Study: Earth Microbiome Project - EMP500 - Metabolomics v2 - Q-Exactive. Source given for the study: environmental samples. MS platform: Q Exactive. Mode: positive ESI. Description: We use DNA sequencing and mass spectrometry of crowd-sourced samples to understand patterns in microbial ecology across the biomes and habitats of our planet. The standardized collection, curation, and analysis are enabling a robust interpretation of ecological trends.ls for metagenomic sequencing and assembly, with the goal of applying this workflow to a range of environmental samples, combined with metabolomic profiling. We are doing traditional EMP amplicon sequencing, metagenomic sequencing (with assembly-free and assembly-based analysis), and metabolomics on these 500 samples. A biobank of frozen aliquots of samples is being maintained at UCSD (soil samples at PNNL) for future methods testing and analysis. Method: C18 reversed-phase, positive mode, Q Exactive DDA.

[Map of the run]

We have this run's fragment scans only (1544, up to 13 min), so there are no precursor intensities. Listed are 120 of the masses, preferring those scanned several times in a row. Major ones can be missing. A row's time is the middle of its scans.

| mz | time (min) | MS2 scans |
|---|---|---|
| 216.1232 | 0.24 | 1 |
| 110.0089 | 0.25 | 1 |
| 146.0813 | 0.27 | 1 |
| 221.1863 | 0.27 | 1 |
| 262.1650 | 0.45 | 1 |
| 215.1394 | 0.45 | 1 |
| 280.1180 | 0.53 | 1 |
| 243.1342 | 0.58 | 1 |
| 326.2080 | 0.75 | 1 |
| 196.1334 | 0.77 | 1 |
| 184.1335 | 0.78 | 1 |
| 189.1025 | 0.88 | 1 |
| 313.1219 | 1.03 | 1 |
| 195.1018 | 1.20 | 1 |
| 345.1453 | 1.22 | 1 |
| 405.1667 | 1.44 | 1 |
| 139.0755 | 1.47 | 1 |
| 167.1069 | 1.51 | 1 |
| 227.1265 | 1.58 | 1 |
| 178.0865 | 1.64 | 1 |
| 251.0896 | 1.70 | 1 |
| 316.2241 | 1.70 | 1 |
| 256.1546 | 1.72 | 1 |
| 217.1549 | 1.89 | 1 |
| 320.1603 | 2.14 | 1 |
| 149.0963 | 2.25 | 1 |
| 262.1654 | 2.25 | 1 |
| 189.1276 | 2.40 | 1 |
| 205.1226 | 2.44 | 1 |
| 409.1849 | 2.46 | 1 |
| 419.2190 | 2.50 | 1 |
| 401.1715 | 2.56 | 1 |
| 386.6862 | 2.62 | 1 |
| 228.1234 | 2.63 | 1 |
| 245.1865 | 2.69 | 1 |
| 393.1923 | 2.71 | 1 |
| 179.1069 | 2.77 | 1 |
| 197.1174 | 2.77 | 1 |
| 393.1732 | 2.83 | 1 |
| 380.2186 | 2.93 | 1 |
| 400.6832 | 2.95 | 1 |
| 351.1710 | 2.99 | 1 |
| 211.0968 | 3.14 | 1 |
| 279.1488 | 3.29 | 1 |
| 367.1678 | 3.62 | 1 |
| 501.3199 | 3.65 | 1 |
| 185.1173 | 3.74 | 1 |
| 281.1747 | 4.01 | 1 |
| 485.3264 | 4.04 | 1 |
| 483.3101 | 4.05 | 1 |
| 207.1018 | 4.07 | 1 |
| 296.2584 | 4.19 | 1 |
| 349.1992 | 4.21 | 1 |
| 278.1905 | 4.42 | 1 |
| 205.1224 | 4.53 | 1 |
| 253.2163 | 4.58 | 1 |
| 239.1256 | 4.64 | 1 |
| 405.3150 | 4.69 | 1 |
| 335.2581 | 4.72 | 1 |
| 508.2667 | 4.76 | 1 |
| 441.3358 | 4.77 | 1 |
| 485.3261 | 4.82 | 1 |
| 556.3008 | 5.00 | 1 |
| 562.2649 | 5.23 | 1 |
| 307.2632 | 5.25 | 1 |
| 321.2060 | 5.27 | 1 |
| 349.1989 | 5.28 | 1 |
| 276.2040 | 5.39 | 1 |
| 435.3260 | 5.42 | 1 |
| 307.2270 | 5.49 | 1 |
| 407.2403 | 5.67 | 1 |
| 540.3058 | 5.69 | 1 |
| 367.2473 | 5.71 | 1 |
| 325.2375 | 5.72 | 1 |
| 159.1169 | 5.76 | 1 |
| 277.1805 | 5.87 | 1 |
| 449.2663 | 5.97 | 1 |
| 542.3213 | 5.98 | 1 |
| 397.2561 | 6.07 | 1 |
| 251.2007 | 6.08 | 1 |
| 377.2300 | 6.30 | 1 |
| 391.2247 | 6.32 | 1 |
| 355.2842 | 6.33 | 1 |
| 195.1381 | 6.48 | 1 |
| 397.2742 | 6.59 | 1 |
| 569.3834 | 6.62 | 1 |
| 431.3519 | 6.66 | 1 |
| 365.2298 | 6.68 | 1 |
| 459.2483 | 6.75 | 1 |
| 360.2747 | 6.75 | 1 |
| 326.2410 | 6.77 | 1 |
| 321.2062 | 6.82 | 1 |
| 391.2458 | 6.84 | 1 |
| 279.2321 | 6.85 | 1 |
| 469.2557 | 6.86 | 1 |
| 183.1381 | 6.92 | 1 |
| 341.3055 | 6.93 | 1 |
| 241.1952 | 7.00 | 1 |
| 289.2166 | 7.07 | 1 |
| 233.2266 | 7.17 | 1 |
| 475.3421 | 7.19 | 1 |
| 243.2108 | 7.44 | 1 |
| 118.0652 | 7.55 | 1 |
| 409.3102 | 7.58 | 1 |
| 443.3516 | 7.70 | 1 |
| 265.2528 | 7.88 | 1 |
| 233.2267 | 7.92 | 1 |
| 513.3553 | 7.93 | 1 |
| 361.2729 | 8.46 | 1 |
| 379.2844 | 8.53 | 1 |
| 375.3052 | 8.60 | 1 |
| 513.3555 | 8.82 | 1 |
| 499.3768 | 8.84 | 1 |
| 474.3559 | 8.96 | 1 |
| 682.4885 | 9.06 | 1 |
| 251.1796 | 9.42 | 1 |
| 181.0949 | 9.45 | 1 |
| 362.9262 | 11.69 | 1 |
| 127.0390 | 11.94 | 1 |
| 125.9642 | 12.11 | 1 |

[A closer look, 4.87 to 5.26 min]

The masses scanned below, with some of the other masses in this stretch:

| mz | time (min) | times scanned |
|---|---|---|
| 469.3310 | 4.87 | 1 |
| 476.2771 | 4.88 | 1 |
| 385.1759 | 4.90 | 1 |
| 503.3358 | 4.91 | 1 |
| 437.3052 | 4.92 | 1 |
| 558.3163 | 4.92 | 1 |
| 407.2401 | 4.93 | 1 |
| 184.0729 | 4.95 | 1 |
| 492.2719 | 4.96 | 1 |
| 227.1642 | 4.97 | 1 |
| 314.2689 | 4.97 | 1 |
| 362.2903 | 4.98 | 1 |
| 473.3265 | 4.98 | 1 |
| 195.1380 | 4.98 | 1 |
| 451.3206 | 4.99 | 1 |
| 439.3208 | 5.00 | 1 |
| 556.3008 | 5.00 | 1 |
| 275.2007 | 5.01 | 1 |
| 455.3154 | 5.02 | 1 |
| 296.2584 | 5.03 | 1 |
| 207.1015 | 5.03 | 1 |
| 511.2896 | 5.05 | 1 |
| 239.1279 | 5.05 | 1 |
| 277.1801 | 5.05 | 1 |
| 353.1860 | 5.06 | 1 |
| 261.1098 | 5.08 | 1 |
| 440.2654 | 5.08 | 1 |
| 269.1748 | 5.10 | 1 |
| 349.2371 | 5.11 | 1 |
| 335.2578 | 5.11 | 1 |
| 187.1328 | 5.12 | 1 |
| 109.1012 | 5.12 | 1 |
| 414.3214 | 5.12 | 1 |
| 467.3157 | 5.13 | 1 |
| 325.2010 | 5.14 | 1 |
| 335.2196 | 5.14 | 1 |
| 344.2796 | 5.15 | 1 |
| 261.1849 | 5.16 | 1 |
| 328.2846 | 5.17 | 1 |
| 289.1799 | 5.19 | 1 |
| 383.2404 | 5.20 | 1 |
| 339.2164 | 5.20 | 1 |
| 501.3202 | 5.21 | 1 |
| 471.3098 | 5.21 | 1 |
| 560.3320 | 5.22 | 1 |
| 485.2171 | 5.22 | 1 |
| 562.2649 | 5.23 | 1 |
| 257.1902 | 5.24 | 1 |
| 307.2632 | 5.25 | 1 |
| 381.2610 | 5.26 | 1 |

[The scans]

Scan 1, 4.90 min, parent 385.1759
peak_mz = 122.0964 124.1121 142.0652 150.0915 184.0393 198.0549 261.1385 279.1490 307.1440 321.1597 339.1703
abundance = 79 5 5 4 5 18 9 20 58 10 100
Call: Fragments: 339.1703 C20H23N2O3+, 307.1440 C19H19N2O2+, 122.0964 C8H12N+. Ion C21H25N2O5+, likely [M+H]+ of C21H24N2O5; structure open.

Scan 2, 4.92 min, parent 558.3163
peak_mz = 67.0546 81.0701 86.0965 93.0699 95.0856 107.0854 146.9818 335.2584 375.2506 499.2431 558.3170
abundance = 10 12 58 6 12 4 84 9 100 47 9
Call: Fragment formulas: 499.2431 C23H41NaO8P+, 375.2506 C21H36NaO4+, 146.9818 C2H5NaO4P+, 95.0856 C7H11+, 86.0965 C5H12N+, 81.0701 C6H9+. Ion C26H50NNaO8P+, likely [M+Na]+ of C26H50NO8P; structure open. Class: Glycerophospholipids.

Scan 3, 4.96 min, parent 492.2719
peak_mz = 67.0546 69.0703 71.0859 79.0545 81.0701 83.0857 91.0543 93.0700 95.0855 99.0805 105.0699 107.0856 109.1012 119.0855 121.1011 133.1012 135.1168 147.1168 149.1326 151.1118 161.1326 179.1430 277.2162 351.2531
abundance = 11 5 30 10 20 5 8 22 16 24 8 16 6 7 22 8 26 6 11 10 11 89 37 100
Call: Losses from the precursor: C2H8NO4P to 351.2531. Fragment formulas: 351.2531 C21H35O4+, 277.2162 C18H29O2+, 179.1430 C12H19O+. Tentative composition C23H43NO8P+. Class: Glycerophospholipids.

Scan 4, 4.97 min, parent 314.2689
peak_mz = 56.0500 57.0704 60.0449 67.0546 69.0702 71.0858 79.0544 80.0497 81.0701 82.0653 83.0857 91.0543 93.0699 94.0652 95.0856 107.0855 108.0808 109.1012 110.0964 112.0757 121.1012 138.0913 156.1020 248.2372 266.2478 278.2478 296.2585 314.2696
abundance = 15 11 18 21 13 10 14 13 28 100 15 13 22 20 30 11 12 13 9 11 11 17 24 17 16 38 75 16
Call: Assigned product ions: 296.2585 C18H34NO2+, 278.2478 C18H32NO+, 82.0653 C5H8N+. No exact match. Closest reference: SPB 17:1;O2 ([M+H]+ 286.2741), shifted by +27.9949 (+CO). (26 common, 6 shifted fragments) So [M+H]+ of C18H35NO3. The formula is firmer than the structure.

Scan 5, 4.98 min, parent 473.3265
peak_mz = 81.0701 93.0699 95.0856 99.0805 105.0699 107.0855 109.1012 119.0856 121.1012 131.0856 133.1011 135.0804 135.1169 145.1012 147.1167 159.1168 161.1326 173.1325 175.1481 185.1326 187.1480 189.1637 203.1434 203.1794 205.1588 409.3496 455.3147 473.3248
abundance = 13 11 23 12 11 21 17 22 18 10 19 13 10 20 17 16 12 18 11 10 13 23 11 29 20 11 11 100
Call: Assigned product ions: 203.1794 C15H23+, 189.1637 C14H21+, 119.0856 C9H11+, 95.0856 C7H11+. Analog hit: Asiatic Acid | CC1CCC2(C(=O)O)CCC3(C)C(=CCC4C5(C)CC(O)C(O)C(C)(CO)C5CCC43C)C2C1C | [M+H-H2O]+ | delta +1.9793 | +O -CH2. 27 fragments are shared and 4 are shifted. Ion formula C29H45O5+. The formula is firmer than the structure.

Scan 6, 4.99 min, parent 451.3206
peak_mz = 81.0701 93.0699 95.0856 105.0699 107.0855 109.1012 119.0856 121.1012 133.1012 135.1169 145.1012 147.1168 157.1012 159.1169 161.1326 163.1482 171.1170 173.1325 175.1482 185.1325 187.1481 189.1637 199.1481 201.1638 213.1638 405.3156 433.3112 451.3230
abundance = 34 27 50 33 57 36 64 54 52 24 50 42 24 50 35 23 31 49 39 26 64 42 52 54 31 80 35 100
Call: Peaks explained: 405.3156 C29H41O+, 201.1638 C15H21+, 199.1481 C15H19+, 187.1481 C14H19+, 119.0856 C9H11+, 107.0855 C8H11+. Ion formula C30H43O3+; adduct and structure open.

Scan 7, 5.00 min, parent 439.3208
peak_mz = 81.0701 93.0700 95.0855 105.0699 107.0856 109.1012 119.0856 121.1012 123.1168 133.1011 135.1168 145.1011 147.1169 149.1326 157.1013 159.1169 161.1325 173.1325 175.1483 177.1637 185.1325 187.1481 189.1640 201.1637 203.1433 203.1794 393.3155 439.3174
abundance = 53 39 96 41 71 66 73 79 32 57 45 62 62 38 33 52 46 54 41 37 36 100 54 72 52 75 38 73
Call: Assigned product ions: 201.1637 C15H21+, 187.1481 C14H19+, 119.0856 C9H11+, 109.1012 C8H13+, 107.0856 C8H11+, 95.0855 C7H11+. Level 3: related to the [M+H-H2O]+ ion of enoxolone, CC1(C(=O)O)CCC2(C)CCC3(C)C(=CC(=O)C4C5(C)CCC(O)C(C)(C)C5CCC43C)C2C1, with -CH2 (-14.0157 Da). (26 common, 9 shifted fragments) Ion formula C29H43O3+. The link is tentative.

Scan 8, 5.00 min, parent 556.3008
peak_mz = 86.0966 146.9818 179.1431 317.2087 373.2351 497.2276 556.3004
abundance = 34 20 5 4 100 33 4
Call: Losses from the precursor: C3H9N to 497.2276. Assigned product ions: 497.2276 C23H39NaO8P+, 317.2087 C18H30NaO3+, 179.1431 C12H19O+, 146.9818 C2H5NaO4P+, 86.0966 C5H12N+. Probably PC 18:2, C26H48NO8P, as [M+Na]+.

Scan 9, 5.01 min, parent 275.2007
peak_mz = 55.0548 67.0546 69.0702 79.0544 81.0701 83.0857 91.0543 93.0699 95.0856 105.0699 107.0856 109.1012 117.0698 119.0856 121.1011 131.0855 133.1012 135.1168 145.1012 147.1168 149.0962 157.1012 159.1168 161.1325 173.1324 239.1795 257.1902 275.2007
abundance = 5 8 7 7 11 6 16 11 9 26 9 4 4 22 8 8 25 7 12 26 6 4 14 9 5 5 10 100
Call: Peaks explained: 159.1168 C12H15+, 119.0856 C9H11+, 105.0699 C8H9+, 91.0543 C7H7+. Ion formula C18H27O2+; adduct and structure open. Class: Fatty Acyls.

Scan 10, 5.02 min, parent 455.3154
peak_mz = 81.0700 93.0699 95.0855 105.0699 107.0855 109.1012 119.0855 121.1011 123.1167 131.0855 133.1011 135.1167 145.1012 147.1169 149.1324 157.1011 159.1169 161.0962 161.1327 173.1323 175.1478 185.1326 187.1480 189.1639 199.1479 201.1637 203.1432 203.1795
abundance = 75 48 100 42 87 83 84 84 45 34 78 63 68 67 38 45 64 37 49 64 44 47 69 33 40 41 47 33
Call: Fragment formulas: 187.1480 C14H19+, 119.0855 C9H11+, 109.1012 C8H13+, 107.0855 C8H11+, 95.0855 C7H11+, 81.0700 C6H9+. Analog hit: enoxolone | CC1(C(=O)O)CCC2(C)CCC3(C)C(=CC(=O)C4C5(C)CCC(O)C(C)(C)C5CCC43C)C2C1 | [M+H-H2O]+ | delta +1.9793 | +O -CH2. (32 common, 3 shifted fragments) That gives C29H43O4+. The scaffold is a hypothesis.

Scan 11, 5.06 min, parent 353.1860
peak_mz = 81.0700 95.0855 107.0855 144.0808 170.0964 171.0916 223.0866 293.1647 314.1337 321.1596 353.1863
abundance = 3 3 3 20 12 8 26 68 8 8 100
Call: Losses from the precursor: CH4O to 321.1596, C2H4O2 to 293.1647. Assigned ions: 321.1596 C20H21N2O2+, 293.1647 C19H21N2O+, 223.0866 C14H11N2O+, 171.0916 C11H11N2+, 170.0964 C12H12N+, 144.0808 C10H10N+. [M+H]+ of C21H24N2O3; a weak lead is 3-oxo-coronaridine, CCC1CC2CC3(C(=O)OC)c4[nH]c5ccccc5c4CCN(C2=O)C13 or something close to it.
Candidates for C21H24N2O3 [M+H]+, with the chance of each:
3-oxo-coronaridine, CCC1CC2CC3(C(=O)OC)c4[nH]c5ccccc5c4CCN(C2=O)C13 (39%)
C=C(CC)CC1CC2(C(=O)OC)c3[nH]c4ccccc4c3CCN2C1=O (6%)
none of these (55%)

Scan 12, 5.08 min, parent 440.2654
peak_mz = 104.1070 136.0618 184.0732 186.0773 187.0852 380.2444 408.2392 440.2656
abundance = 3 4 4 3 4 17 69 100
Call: Losses from the precursor: CH4O to 408.2392, C2H4O2 to 380.2444. Small ions: 136.0618 C5H6N5+. Candidate ion formulas, none certain: C24H34N5O3+ 0.14. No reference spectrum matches.

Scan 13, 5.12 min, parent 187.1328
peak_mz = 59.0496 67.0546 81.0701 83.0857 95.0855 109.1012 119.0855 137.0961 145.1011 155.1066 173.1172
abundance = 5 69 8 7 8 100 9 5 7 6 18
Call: Fragments: 109.1012 C8H13+, 67.0546 C5H7+. Ion C10H19O3+, likely [M+H]+ of C10H18O3; structure open.
Candidates for C10H18O3 [M+H]+, with the chance of each:
Methyl 9-oxononanoate, COC(=O)CCCCCCCC=O (18%)
none of these (82%)

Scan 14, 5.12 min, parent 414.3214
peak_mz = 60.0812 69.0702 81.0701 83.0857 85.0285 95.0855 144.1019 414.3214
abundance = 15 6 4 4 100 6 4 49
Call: Assigned product ions: 95.0855 C7H11+, 85.0285 C4H5O2+, 69.0702 C5H9+, 60.0812 C3H10N+. Fragments are those of a acylcarnitine. Mass fits CAR 16:1;O, C23H43NO5, as [M+H]+.

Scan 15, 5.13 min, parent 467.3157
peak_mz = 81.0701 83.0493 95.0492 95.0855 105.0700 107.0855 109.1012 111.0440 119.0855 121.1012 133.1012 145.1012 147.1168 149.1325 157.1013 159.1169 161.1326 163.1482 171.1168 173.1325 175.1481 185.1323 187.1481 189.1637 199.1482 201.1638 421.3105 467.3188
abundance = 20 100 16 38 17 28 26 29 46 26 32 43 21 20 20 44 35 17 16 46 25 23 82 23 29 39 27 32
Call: Peaks explained: 187.1481 C14H19+, 83.0493 C5H7O+. Level 3: related to the [M+H-H2O]+ ion of enoxolone, CC1(C(=O)O)CCC2(C)CCC3(C)C(=CC(=O)C4C5(C)CCC(O)C(C)(C)C5CCC43C)C2C1, with +O -H2 (+13.9793 Da). 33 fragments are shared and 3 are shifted. Ion formula C30H43O4+. Probably CH2 oxidized to a carbonyl; the site is not known. The link is tentative.

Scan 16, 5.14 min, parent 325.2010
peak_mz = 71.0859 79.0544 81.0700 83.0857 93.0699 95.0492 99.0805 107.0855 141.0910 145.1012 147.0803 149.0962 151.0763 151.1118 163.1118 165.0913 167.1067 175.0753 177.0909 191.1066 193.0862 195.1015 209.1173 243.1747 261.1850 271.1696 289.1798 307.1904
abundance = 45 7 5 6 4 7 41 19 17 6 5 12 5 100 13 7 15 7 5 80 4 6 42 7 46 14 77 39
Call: Fragment formulas: 289.1798 C18H25O3+, 261.1850 C17H25O2+, 209.1173 C12H17O3+, 191.1066 C12H15O2+, 151.1118 C10H15O+, 71.0859 C5H11+. Ion formula C18H29O5+; adduct and structure open.

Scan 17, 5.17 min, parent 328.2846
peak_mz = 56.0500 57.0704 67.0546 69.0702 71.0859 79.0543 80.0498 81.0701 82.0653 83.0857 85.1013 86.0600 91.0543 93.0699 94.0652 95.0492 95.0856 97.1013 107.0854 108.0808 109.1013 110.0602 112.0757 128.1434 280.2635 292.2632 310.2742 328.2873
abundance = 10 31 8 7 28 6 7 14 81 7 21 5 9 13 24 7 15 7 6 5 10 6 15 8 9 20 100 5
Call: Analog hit: SPB 17:1;O2 | [M+H]+ | delta +42.0106 | +C2H2O. (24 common, 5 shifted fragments) Likely C19H37NO3, observed as [M+H]+. The formula is firmer than the structure.

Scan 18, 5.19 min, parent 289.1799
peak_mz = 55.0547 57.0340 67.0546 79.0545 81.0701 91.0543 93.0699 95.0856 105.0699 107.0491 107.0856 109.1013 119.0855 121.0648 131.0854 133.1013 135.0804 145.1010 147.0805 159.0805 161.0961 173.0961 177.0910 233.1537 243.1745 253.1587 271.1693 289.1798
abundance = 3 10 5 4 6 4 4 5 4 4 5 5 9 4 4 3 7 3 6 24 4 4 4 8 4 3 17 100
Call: Fragment formulas: 271.1693 C18H23O2+, 159.0805 C11H11O+. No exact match. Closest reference: FA 18:4;O ([M+H-H2O]+ 275.2006), shifted by +13.9793 (+O -H2). (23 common, 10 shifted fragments) Ion formula C18H25O3+. The scaffold is a hypothesis.

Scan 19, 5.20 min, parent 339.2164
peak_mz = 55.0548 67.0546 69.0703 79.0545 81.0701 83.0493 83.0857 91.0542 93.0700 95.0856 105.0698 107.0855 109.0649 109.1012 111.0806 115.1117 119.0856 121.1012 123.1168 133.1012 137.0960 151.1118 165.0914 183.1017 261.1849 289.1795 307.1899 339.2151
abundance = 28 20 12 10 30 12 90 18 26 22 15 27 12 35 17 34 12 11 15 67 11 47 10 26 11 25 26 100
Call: Ion formula C19H31O5+; adduct and structure open. This ion alone may not settle the call.

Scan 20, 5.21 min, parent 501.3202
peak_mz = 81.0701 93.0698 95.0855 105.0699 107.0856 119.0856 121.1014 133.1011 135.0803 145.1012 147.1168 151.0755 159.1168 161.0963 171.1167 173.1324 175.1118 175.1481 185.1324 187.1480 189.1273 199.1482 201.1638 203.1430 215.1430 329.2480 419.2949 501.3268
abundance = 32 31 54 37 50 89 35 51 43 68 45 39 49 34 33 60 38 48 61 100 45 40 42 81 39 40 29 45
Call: Peaks explained: 203.1430 C14H19O+, 187.1480 C14H19+, 145.1012 C11H13+, 119.0856 C9H11+. Ion formula C30H45O6+; adduct and structure open.

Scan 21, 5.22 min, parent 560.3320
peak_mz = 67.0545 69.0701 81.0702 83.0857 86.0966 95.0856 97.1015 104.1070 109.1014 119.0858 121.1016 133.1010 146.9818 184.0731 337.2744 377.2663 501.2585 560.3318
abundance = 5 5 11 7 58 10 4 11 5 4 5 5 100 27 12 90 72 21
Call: Losses from the precursor: C3H9N to 501.2585. Fragments: 501.2585 C23H43NaO8P+, 377.2663 C21H38NaO4+, 146.9818 C2H5NaO4P+, 86.0966 C5H12N+. Ion C26H52NNaO8P+, likely [M+Na]+ of C26H52NO8P; structure open.

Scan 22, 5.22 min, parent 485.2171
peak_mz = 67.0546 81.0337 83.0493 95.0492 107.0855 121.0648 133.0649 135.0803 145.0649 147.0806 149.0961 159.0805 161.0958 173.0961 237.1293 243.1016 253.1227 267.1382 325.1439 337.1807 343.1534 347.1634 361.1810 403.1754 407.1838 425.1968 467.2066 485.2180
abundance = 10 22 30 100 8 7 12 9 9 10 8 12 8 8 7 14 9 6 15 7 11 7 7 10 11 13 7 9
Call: Peaks explained: 425.1968 C25H29O6+, 325.1439 C20H21O4+, 243.1016 C15H15O3+, 95.0492 C6H7O+, 83.0493 C5H7O+, 81.0337 C5H5O+. Ion formula C27H33O8+; adduct and structure open.

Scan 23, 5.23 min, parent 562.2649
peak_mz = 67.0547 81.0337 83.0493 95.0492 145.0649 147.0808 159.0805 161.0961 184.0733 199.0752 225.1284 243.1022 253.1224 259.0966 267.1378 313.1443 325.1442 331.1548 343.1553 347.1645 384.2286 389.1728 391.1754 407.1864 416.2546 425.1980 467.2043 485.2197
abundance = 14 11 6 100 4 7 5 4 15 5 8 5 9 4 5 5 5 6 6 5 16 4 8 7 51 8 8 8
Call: Peaks explained: 95.0492 C6H7O+, 81.0337 C5H5O+, 67.0547 C5H7+. Ion C29H40NO10+, likely [M+NH4]+ of C29H36O10; structure open.

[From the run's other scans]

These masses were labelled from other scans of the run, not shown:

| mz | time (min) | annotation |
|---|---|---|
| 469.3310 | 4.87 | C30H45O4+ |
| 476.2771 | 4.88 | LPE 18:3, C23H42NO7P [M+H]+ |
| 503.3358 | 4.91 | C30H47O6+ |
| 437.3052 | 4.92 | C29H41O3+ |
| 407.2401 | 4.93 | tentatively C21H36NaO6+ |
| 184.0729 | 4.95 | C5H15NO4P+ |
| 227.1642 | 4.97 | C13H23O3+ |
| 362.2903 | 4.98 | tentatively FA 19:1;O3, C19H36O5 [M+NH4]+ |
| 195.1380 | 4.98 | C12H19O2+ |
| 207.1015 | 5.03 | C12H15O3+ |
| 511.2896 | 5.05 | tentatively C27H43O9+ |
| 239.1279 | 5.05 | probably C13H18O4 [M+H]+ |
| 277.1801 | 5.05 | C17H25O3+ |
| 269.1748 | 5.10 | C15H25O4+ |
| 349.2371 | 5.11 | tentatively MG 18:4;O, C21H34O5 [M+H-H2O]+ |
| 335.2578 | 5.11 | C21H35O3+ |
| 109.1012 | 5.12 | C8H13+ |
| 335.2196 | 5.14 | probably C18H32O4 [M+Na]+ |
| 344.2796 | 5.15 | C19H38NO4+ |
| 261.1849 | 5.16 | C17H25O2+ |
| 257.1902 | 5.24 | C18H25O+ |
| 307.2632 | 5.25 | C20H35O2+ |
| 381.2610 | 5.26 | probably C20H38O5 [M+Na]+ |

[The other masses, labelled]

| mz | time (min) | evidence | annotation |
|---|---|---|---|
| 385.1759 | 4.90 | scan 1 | probably C21H24N2O5 [M+H]+ |
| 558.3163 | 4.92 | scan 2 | probably C26H50NO8P [M+Na]+ |
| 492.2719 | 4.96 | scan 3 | tentatively C23H43NO8P+ |
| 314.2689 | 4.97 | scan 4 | probably C18H35NO3 [M+H]+ |
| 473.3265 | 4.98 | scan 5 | C29H45O5+ |
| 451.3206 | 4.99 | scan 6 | C30H43O3+ |
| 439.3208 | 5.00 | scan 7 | C29H43O3+ |
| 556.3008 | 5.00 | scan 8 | likely PC 18:2, C26H48NO8P [M+Na]+ |
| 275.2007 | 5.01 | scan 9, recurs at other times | C18H27O2+ (perhaps background, or a peak's tail) |
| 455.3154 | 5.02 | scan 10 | C29H43O4+ |
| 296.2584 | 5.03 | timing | probably [M+H-H2O]+ of the molecule that gives 314.2689 (C18H35NO3) |
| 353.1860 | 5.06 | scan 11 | tentatively 3-oxo-coronaridine or an isomer, C21H24N2O3 [M+H]+ |
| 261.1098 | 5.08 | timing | probably [M+Na]+ of the molecule that gives 239.1279 (C13H18O4) |
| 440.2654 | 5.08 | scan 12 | unknown |
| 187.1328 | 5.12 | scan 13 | probably C10H18O3 [M+H]+ |
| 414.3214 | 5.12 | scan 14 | CAR 16:1;O, C23H43NO5 [M+H]+ |
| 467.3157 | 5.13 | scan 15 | C30H43O4+ |
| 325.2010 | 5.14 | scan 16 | C18H29O5+ |
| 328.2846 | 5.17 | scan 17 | probably C19H37NO3 [M+H]+ |
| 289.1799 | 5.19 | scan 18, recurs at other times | C18H25O3+ (perhaps background, or a peak's tail) |
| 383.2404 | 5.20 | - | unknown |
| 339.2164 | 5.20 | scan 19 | probably C19H31O5+ |
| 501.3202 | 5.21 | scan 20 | C30H45O6+ |
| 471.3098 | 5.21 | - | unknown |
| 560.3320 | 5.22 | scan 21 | probably C26H52NO8P [M+Na]+ |
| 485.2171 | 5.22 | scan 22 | C27H33O8+ |
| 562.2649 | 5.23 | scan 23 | probably C29H36O10 [M+NH4]+ |

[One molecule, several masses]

- At 4.97 min, 2 masses probably come from one molecule, C18H35NO3: 314.2689 [M+H]+ and 296.2584 [M+H-H2O]+.
- At 5.05 min, 2 masses probably come from one molecule, C13H18O4: 239.1279 [M+H]+ and 261.1098 [M+Na]+.